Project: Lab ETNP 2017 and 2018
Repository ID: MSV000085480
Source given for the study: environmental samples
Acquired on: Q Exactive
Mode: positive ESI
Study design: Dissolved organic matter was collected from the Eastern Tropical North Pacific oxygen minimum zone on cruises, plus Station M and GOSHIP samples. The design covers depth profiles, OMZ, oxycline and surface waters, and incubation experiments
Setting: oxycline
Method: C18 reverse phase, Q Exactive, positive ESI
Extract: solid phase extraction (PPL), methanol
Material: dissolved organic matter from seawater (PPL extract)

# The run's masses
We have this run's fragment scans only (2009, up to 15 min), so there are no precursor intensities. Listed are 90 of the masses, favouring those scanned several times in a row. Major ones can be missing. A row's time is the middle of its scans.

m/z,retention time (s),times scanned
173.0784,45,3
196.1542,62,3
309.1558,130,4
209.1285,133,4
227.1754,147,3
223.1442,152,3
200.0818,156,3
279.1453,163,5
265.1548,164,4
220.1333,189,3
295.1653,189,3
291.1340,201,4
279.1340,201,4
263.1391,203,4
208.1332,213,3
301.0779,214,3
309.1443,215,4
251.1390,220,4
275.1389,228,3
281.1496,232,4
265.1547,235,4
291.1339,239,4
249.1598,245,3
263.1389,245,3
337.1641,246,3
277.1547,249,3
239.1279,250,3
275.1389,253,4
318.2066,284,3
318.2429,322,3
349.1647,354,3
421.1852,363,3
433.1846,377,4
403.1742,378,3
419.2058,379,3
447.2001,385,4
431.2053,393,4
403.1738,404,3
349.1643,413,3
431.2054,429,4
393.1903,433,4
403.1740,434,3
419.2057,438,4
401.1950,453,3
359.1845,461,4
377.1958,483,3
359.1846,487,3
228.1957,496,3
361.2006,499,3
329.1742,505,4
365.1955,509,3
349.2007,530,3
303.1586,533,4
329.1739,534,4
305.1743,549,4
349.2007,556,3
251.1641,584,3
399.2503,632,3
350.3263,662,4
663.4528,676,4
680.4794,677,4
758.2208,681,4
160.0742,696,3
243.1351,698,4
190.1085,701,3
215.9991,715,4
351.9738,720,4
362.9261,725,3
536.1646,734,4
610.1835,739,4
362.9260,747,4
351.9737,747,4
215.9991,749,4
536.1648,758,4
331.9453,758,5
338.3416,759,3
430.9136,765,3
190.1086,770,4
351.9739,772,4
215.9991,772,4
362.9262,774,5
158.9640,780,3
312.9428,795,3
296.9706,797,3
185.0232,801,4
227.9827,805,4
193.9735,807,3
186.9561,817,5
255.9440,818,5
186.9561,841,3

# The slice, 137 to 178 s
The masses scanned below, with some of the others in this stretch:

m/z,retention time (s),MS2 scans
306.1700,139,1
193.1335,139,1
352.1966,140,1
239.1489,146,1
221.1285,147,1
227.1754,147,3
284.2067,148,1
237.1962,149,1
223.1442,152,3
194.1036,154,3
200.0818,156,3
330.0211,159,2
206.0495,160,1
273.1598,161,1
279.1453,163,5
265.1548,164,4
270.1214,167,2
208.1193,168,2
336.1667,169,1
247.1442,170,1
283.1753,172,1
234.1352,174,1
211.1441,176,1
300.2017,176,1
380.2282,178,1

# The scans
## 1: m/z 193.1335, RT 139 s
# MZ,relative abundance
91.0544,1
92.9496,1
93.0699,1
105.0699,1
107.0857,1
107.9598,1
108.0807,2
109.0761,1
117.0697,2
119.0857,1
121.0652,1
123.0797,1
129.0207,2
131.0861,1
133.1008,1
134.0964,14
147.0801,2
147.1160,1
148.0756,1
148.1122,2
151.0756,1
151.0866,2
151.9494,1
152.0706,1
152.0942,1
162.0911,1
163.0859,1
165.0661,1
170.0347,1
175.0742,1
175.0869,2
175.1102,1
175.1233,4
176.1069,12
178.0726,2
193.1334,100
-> Composition C11H17N2O+; not identified further.
Annotated peaks:
  193.1334 = precursor
  176.1069 = C11H14NO+ (NH3 lost)
  175.1233 = C11H15N2+ (H2O lost)
  163.0859 = C9H11N2O+ (C2H6 lost)
  162.0911 = C10H12NO+ (CH5N lost)
  151.0866 = C8H11N2O+ (C3H6 lost)
  148.1122 = C10H14N+ (CH3NO lost)
  148.0756 = C9H10NO+ (C2H7N lost)
  147.0801 = C10H11O+ (CH6N2 lost)
  134.0964 = C9H12N+ (C2H5NO lost)
  133.1008 = C10H13+ (CH4N2O lost)
  131.0861 = C10H11+ (CH6N2O lost)
  123.0797 = C8H11O+ (C3H6N2 lost)
  121.0652 = C8H9O+ (C3H8N2 lost)
  119.0857 = C9H11+ (C2H6N2O lost)
  117.0697 = C9H9+ (C2H8N2O lost)
  109.0761 = C6H9N2+ (C5H8O lost)
  108.0807 = C7H10N+ (C4H7NO lost)
  107.0857 = C8H11+ (C3H6N2O lost)
  105.0699 = C8H9+ (C3H8N2O lost)
  93.0699 = C7H9+ (C4H8N2O lost)
  91.0544 = C7H7+ (C4H10N2O lost)

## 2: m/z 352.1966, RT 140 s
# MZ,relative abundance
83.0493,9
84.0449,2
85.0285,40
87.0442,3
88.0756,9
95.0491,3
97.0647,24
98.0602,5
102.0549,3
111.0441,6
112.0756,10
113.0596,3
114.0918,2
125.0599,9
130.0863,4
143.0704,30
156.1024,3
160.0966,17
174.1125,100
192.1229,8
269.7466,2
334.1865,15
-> Ion formula probably C15H30NO8+.
Annotated peaks:
  334.1865 = C15H28NO7+ (H2O lost)
  192.1229 = C8H18NO4+ (C7H12O4 lost)
  174.1125 = C8H16NO3+ (C7H14O5 lost)
  160.0966 = C7H14NO3+ (C8H16O5 lost)
  143.0704 = C7H11O3+
  125.0599 = C7H9O2+
  112.0756 = C6H10NO+
  111.0441 = C6H7O2+
  98.0602 = C5H8NO+
  97.0647 = C6H9O+
  88.0756 = C4H10NO+
  85.0285 = C4H5O2+
  83.0493 = C5H7O+

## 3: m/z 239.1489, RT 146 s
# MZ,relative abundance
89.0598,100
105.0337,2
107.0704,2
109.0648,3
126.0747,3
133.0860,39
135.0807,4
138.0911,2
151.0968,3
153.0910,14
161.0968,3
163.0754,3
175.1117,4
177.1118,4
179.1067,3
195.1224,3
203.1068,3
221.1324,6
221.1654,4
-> Composition C10H23O6+; not identified further. Possibly formed in the source.
Annotated peaks:
  177.1118 = C8H17O4+ (C2H6O2 lost)
  153.0910 = C9H13O2+
  133.0860 = C6H13O3+ (C4H10O3 lost)
  89.0598 = C4H9O2+ (C6H14O4 lost)

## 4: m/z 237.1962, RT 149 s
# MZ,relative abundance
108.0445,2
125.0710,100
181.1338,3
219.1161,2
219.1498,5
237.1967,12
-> C14H25N2O+; most likely C14H24N2O as [M+H]+. No structure assigned.
Annotated peaks:
  237.1967 = precursor
  125.0710 = C6H9N2O+ (C8H16 lost)

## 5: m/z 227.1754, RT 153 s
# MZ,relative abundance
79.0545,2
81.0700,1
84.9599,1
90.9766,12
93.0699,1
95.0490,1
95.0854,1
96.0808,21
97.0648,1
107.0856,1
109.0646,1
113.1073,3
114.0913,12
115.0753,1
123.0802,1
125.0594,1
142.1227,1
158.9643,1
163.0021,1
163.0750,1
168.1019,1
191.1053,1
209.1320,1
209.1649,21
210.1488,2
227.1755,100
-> Composition C12H23N2O2+; not identified further.
Annotated peaks:
  227.1755 = precursor
  210.1488 = C12H20NO2+ (NH3 lost)
  209.1649 = C12H21N2O+ (H2O lost)
  115.0753 = C6H11O2+ (C6H12N2 lost)
  114.0913 = C6H12NO+ (C6H11NO lost)
  113.1073 = C6H13N2+ (C6H10O2 lost)
  109.0646 = C7H9O+ (C5H14N2O lost)
  97.0648 = C6H9O+ (C6H14N2O lost)
  96.0808 = C6H10N+ (C6H13NO2 lost)
  79.0545 = C6H7+ (C6H16N2O2 lost)

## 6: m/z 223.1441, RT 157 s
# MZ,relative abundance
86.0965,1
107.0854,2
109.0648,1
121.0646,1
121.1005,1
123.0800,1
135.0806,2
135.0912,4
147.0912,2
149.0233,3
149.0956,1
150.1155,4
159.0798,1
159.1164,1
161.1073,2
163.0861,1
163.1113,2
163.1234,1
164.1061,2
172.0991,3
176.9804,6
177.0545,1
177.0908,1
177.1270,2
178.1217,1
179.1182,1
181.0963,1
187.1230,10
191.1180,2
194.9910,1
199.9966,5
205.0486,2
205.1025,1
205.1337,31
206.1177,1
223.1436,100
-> Composition C12H19N2O2+; not identified further.
Annotated peaks:
  223.1436 = precursor
  205.1337 = C12H17N2O+ (H2O lost)
  191.1180 = C11H15N2O+ (CH4O lost)
  187.1230 = C12H15N2+ (2 H2O lost)
  181.0963 = C9H13N2O2+ (C3H6 lost)
  179.1182 = C10H15N2O+ (C2H4O lost)
  178.1217 = C11H16NO+ (CH3NO lost)
  177.0908 = C11H13O2+ (CH6N2 lost)
  172.0991 = C11H12N2+•
  164.1061 = C10H14NO+ (C2H5NO lost)
  163.1113 = C11H15O+ (CH4N2O lost)
  161.1073 = C10H13N2+ (C2H6O2 lost)
  159.0798 = C11H11O+
  150.1155 = C9H14N2+•
  149.0956 = C10H13O+ (C2H6N2O lost)
  147.0912 = C9H11N2+ (C3H8O2 lost)
  135.0912 = C8H11N2+ (C4H8O2 lost)
  135.0806 = C9H11O+ (C3H8N2O lost)
  123.0800 = C8H11O+ (C4H8N2O lost)
  107.0854 = C8H11+ (C4H8N2O2 lost)

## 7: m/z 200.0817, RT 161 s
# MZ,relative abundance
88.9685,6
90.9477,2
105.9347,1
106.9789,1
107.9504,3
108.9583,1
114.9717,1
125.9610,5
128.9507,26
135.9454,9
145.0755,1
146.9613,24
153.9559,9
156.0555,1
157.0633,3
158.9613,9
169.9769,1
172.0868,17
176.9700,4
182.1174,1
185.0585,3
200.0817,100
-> Losses from the precursor: CO to 172.0868. By mass alone: 172.0868 C10H10N3+, 156.0555 C9H6N3+. Formula: undetermined. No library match.

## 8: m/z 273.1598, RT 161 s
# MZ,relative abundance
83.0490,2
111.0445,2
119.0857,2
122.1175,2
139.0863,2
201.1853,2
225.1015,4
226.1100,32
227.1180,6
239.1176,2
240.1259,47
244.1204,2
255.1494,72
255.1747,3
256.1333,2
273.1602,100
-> C16H21N2O2+; most likely C16H20N2O2 as [M+H]+. No structure assigned.
Annotated peaks:
  273.1602 = precursor
  255.1494 = C16H19N2O+ (H2O lost)
  240.1259 = C15H16N2O+•
  227.1180 = C14H15N2O+ (C2H6O lost)
  226.1100 = C14H14N2O+•
  225.1015 = C14H13N2O+

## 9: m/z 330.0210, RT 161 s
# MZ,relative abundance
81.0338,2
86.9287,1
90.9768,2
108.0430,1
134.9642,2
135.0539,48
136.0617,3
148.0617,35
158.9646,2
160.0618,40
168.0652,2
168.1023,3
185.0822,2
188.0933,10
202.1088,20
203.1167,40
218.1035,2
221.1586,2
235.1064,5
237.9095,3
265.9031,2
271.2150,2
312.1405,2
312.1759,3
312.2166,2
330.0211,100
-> Formula: undetermined. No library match.

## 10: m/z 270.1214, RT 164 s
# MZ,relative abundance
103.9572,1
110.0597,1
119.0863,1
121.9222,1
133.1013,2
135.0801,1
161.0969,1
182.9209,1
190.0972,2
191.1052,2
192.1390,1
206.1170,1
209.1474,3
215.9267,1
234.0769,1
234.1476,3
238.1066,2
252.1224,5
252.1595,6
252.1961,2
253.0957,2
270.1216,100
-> Composition C13H17N3NaO2+; not identified further. This ion alone may not settle the call.

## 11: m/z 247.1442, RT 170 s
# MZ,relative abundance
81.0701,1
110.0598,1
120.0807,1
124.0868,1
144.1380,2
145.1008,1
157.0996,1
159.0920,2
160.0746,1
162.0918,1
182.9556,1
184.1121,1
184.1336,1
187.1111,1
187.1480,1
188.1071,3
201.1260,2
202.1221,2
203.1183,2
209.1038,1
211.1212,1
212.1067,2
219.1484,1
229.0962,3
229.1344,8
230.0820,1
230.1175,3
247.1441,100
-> Ion formula probably C14H19N2O2+.
Annotated peaks:
  247.1441 = precursor
  230.1175 = C14H16NO2+ (NH3 lost)
  229.1344 = C14H17N2O+ (H2O lost)
  219.1484 = C13H19N2O+ (CO lost)
  212.1067 = C14H14NO+ (H2O + NH3 lost)
  203.1183 = C12H15N2O+ (C2H4O lost)
  202.1221 = C13H16NO+ (CH3NO lost)
  188.1071 = C12H14NO+ (C2H5NO lost)
  187.1111 = C13H15O+ (CH4N2O lost)
  184.1121 = C13H14N+ (CH5NO2 lost)
  162.0918 = C10H12NO+ (C4H7NO lost)
  159.0920 = C10H11N2+ (C4H8O2 lost)
  145.1008 = C11H13+ (C3H6N2O2 lost)
  120.0807 = C8H10N+ (C6H9NO2 lost)
  110.0598 = C6H8NO+ (C8H11NO lost)
  81.0701 = C6H9+ (C8H10N2O2 lost)

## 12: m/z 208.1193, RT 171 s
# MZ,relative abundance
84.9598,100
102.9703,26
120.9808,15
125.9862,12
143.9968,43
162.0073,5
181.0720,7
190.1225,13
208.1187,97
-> Ion formula probably C9H14N5O+. This ion alone may not settle the call. Much of the strong signal is not assigned to this ion.

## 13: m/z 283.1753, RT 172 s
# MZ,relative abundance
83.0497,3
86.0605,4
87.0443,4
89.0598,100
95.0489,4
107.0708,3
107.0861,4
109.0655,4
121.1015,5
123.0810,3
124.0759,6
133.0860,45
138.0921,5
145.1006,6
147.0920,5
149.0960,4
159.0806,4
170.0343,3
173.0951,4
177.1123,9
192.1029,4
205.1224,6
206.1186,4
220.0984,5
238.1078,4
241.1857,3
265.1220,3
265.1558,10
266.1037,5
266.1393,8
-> Likely Hexaethylene glycol, OCCOCCOCCOCCOCCOCCO (C12H26O7, [M+H]+).
Annotated peaks:
  177.1123 = C8H17O4+ (C4H10O3 lost)
  149.0960 = C10H13O+
  145.1006 = C11H13+
  133.0860 = C6H13O3+ (C6H14O4 lost)
  121.1015 = C9H13+
  89.0598 = C4H9O2+ (C8H18O5 lost)
Candidates for C12H26O7 [M+H]+, with the chance of each:
  Hexaethylene glycol, OCCOCCOCCOCCOCCOCCO: 80%
  other: 20%

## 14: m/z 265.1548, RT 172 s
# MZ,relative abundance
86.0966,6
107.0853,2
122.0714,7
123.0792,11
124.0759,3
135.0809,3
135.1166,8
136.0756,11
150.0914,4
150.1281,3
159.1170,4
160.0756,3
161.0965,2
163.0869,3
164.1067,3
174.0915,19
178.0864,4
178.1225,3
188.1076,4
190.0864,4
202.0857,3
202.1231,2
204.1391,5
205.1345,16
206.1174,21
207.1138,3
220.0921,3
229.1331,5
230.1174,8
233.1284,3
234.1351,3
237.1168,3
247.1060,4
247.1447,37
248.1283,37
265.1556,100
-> Composition C14H21N2O3+; not identified further.
Annotated peaks:
  265.1556 = precursor
  248.1283 = C14H18NO3+ (NH3 lost)
  247.1447 = C14H19N2O2+ (H2O lost)
  233.1284 = C13H17N2O2+ (CH4O lost)
  230.1174 = C14H16NO2+ (H2O + NH3 lost)
  229.1331 = C14H17N2O+ (2 H2O lost)
  207.1138 = C11H15N2O2+ (C3H6O lost)
  206.1174 = C12H16NO2+ (C2H5NO lost)
  205.1345 = C12H17N2O+ (C2H4O2 lost)
  204.1391 = C13H18NO+ (CH3NO2 lost)
  202.1231 = C13H16NO+ (CH5NO2 lost)
  202.0857 = C12H12NO2+
  190.0864 = C11H12NO2+ (C3H9NO lost)
  188.1076 = C12H14NO+ (C2H7NO2 lost)
  178.1225 = C11H16NO+ (C3H5NO2 lost)
  178.0864 = C10H12NO2+ (C4H9NO lost)
  174.0915 = C11H12NO+ (C3H9NO2 lost)
  164.1067 = C10H14NO+ (C4H7NO2 lost)
  163.0869 = C9H11N2O+ (C5H10O2 lost)
  161.0965 = C11H13O+ (C3H8N2O2 lost)
  160.0756 = C10H10NO+ (C4H11NO2 lost)
  159.1170 = C12H15+ (C2H6N2O3 lost)
  150.1281 = C10H16N+ (C4H5NO3 lost)
  150.0914 = C9H12NO+ (C5H9NO2 lost)
  136.0756 = C8H10NO+ (C6H11NO2 lost)
  135.1166 = C10H15+ (C4H6N2O3 lost)
  135.0809 = C9H11O+ (C5H10N2O2 lost)
  124.0759 = C7H10NO+ (C7H11NO2 lost)
  107.0853 = C8H11+ (C6H10N2O3 lost)
  86.0966 = C5H12N+ (C9H9NO3 lost)

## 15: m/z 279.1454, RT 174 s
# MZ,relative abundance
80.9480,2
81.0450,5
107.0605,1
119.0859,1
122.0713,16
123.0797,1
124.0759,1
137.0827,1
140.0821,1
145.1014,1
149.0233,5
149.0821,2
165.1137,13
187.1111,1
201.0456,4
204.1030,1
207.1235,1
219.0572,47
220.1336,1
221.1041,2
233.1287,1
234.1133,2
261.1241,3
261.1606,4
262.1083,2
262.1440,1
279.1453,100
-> By mass alone: 165.1137 C8H13N4+, 122.0713 C6H8N3+, 81.0450 C4H5N2+. Formula: undetermined. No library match.

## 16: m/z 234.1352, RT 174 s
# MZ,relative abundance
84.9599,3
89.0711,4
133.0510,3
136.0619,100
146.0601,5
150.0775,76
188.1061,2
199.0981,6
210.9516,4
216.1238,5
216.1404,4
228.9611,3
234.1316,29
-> C11H16N5O+; most likely C11H15N5O as [M+H]+. No structure assigned.
Annotated peaks:
  216.1238 = C11H14N5+ (H2O lost)
  199.0981 = C11H11N4+ (H2O + NH3 lost)
  150.0775 = C6H8N5+ (C5H8O lost)
  146.0601 = C9H8NO+ (C2H8N4 lost)
  136.0619 = C5H6N5+ (C6H10O lost)

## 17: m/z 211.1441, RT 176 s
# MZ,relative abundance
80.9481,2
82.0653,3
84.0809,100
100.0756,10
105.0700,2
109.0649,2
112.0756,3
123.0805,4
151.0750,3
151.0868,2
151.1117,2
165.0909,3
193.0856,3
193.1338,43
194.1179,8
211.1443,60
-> C11H19N2O2+; most likely C11H18N2O2 as [M+H]+. No structure assigned.
Annotated peaks:
  211.1443 = precursor
  194.1179 = C11H16NO2+ (NH3 lost)
  193.1338 = C11H17N2O+ (H2O lost)
  100.0756 = C5H10NO+ (C6H9NO lost)
  84.0809 = C5H10N+ (C6H9NO2 lost)
Candidates for C11H18N2O2 [M+H]+, with the chance of each:
  1-[(2S)-piperidine-2-carbonyl]pyrrolidine-2-carbaldehyde, O=CC1CCCN1C(=O)C1CCCCN1: 6%
  3-[[(Z)-4-oxopent-2-en-2-yl]amino]azepan-2-one, CC(=O)C=C(C)NC1CCCCNC1=O: 5%
  3-(2-oxopiperidin-1-yl)azepan-2-one, O=C1NCCCCC1N1CCCCC1=O: 4%
  other: 85%

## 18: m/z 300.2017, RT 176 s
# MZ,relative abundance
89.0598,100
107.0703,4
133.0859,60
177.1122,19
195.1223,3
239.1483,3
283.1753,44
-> Appears at about the same time as scan 13, and together they fit one molecule, C12H26O7, as [M+H]+ there and [M+NH4]+ here. [M+NH4]+ of C12H26O7: Hexaethylene glycol, OCCOCCOCCOCCOCCOCCO.
Annotated peaks:
  283.1753 = C12H27O7+ (NH3 lost)
  133.0859 = C6H13O3+
  89.0598 = C4H9O2+
Candidates for C12H26O7 [M+NH4]+, with the chance of each:
  Hexaethylene glycol, OCCOCCOCCOCCOCCOCCO: 95%
  other: 5%

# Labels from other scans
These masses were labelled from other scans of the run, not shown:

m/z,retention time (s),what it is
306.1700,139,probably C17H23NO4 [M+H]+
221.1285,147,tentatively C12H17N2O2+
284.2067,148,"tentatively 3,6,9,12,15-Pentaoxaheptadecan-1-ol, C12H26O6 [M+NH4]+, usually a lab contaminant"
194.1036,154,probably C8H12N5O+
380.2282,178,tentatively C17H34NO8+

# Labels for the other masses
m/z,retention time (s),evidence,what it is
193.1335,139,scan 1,C11H17N2O+
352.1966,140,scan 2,tentatively C15H30NO8+
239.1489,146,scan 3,"C10H23O6+, in a PEG-type series, so probably a contaminant"
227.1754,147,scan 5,C12H23N2O2+
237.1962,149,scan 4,probably C14H24N2O [M+H]+
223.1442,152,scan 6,C12H19N2O2+
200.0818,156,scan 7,not assigned
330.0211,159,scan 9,not assigned
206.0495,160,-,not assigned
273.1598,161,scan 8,probably C16H20N2O2 [M+H]+
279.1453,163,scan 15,not assigned
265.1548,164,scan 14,C14H21N2O3+
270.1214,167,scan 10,probably C13H17N3NaO2+
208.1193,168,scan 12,tentatively C9H14N5O+ (the spectrum may be mixed)
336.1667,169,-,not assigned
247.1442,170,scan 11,tentatively C14H19N2O2+
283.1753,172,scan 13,"likely Hexaethylene glycol, C12H26O7 [M+H]+, usually a lab contaminant"
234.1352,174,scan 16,probably C11H15N5O [M+H]+
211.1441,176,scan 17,probably C11H18N2O2 [M+H]+
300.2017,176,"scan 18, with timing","probably [M+NH4]+ of the molecule that gives 283.1753 (likely Hexaethylene glycol), usually a lab contaminant"

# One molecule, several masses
- At 172 s, 2 masses probably come from one molecule, likely Hexaethylene glycol (C12H26O7), usually a lab contaminant: 283.1753 [M+H]+ and 300.2017 [M+NH4]+.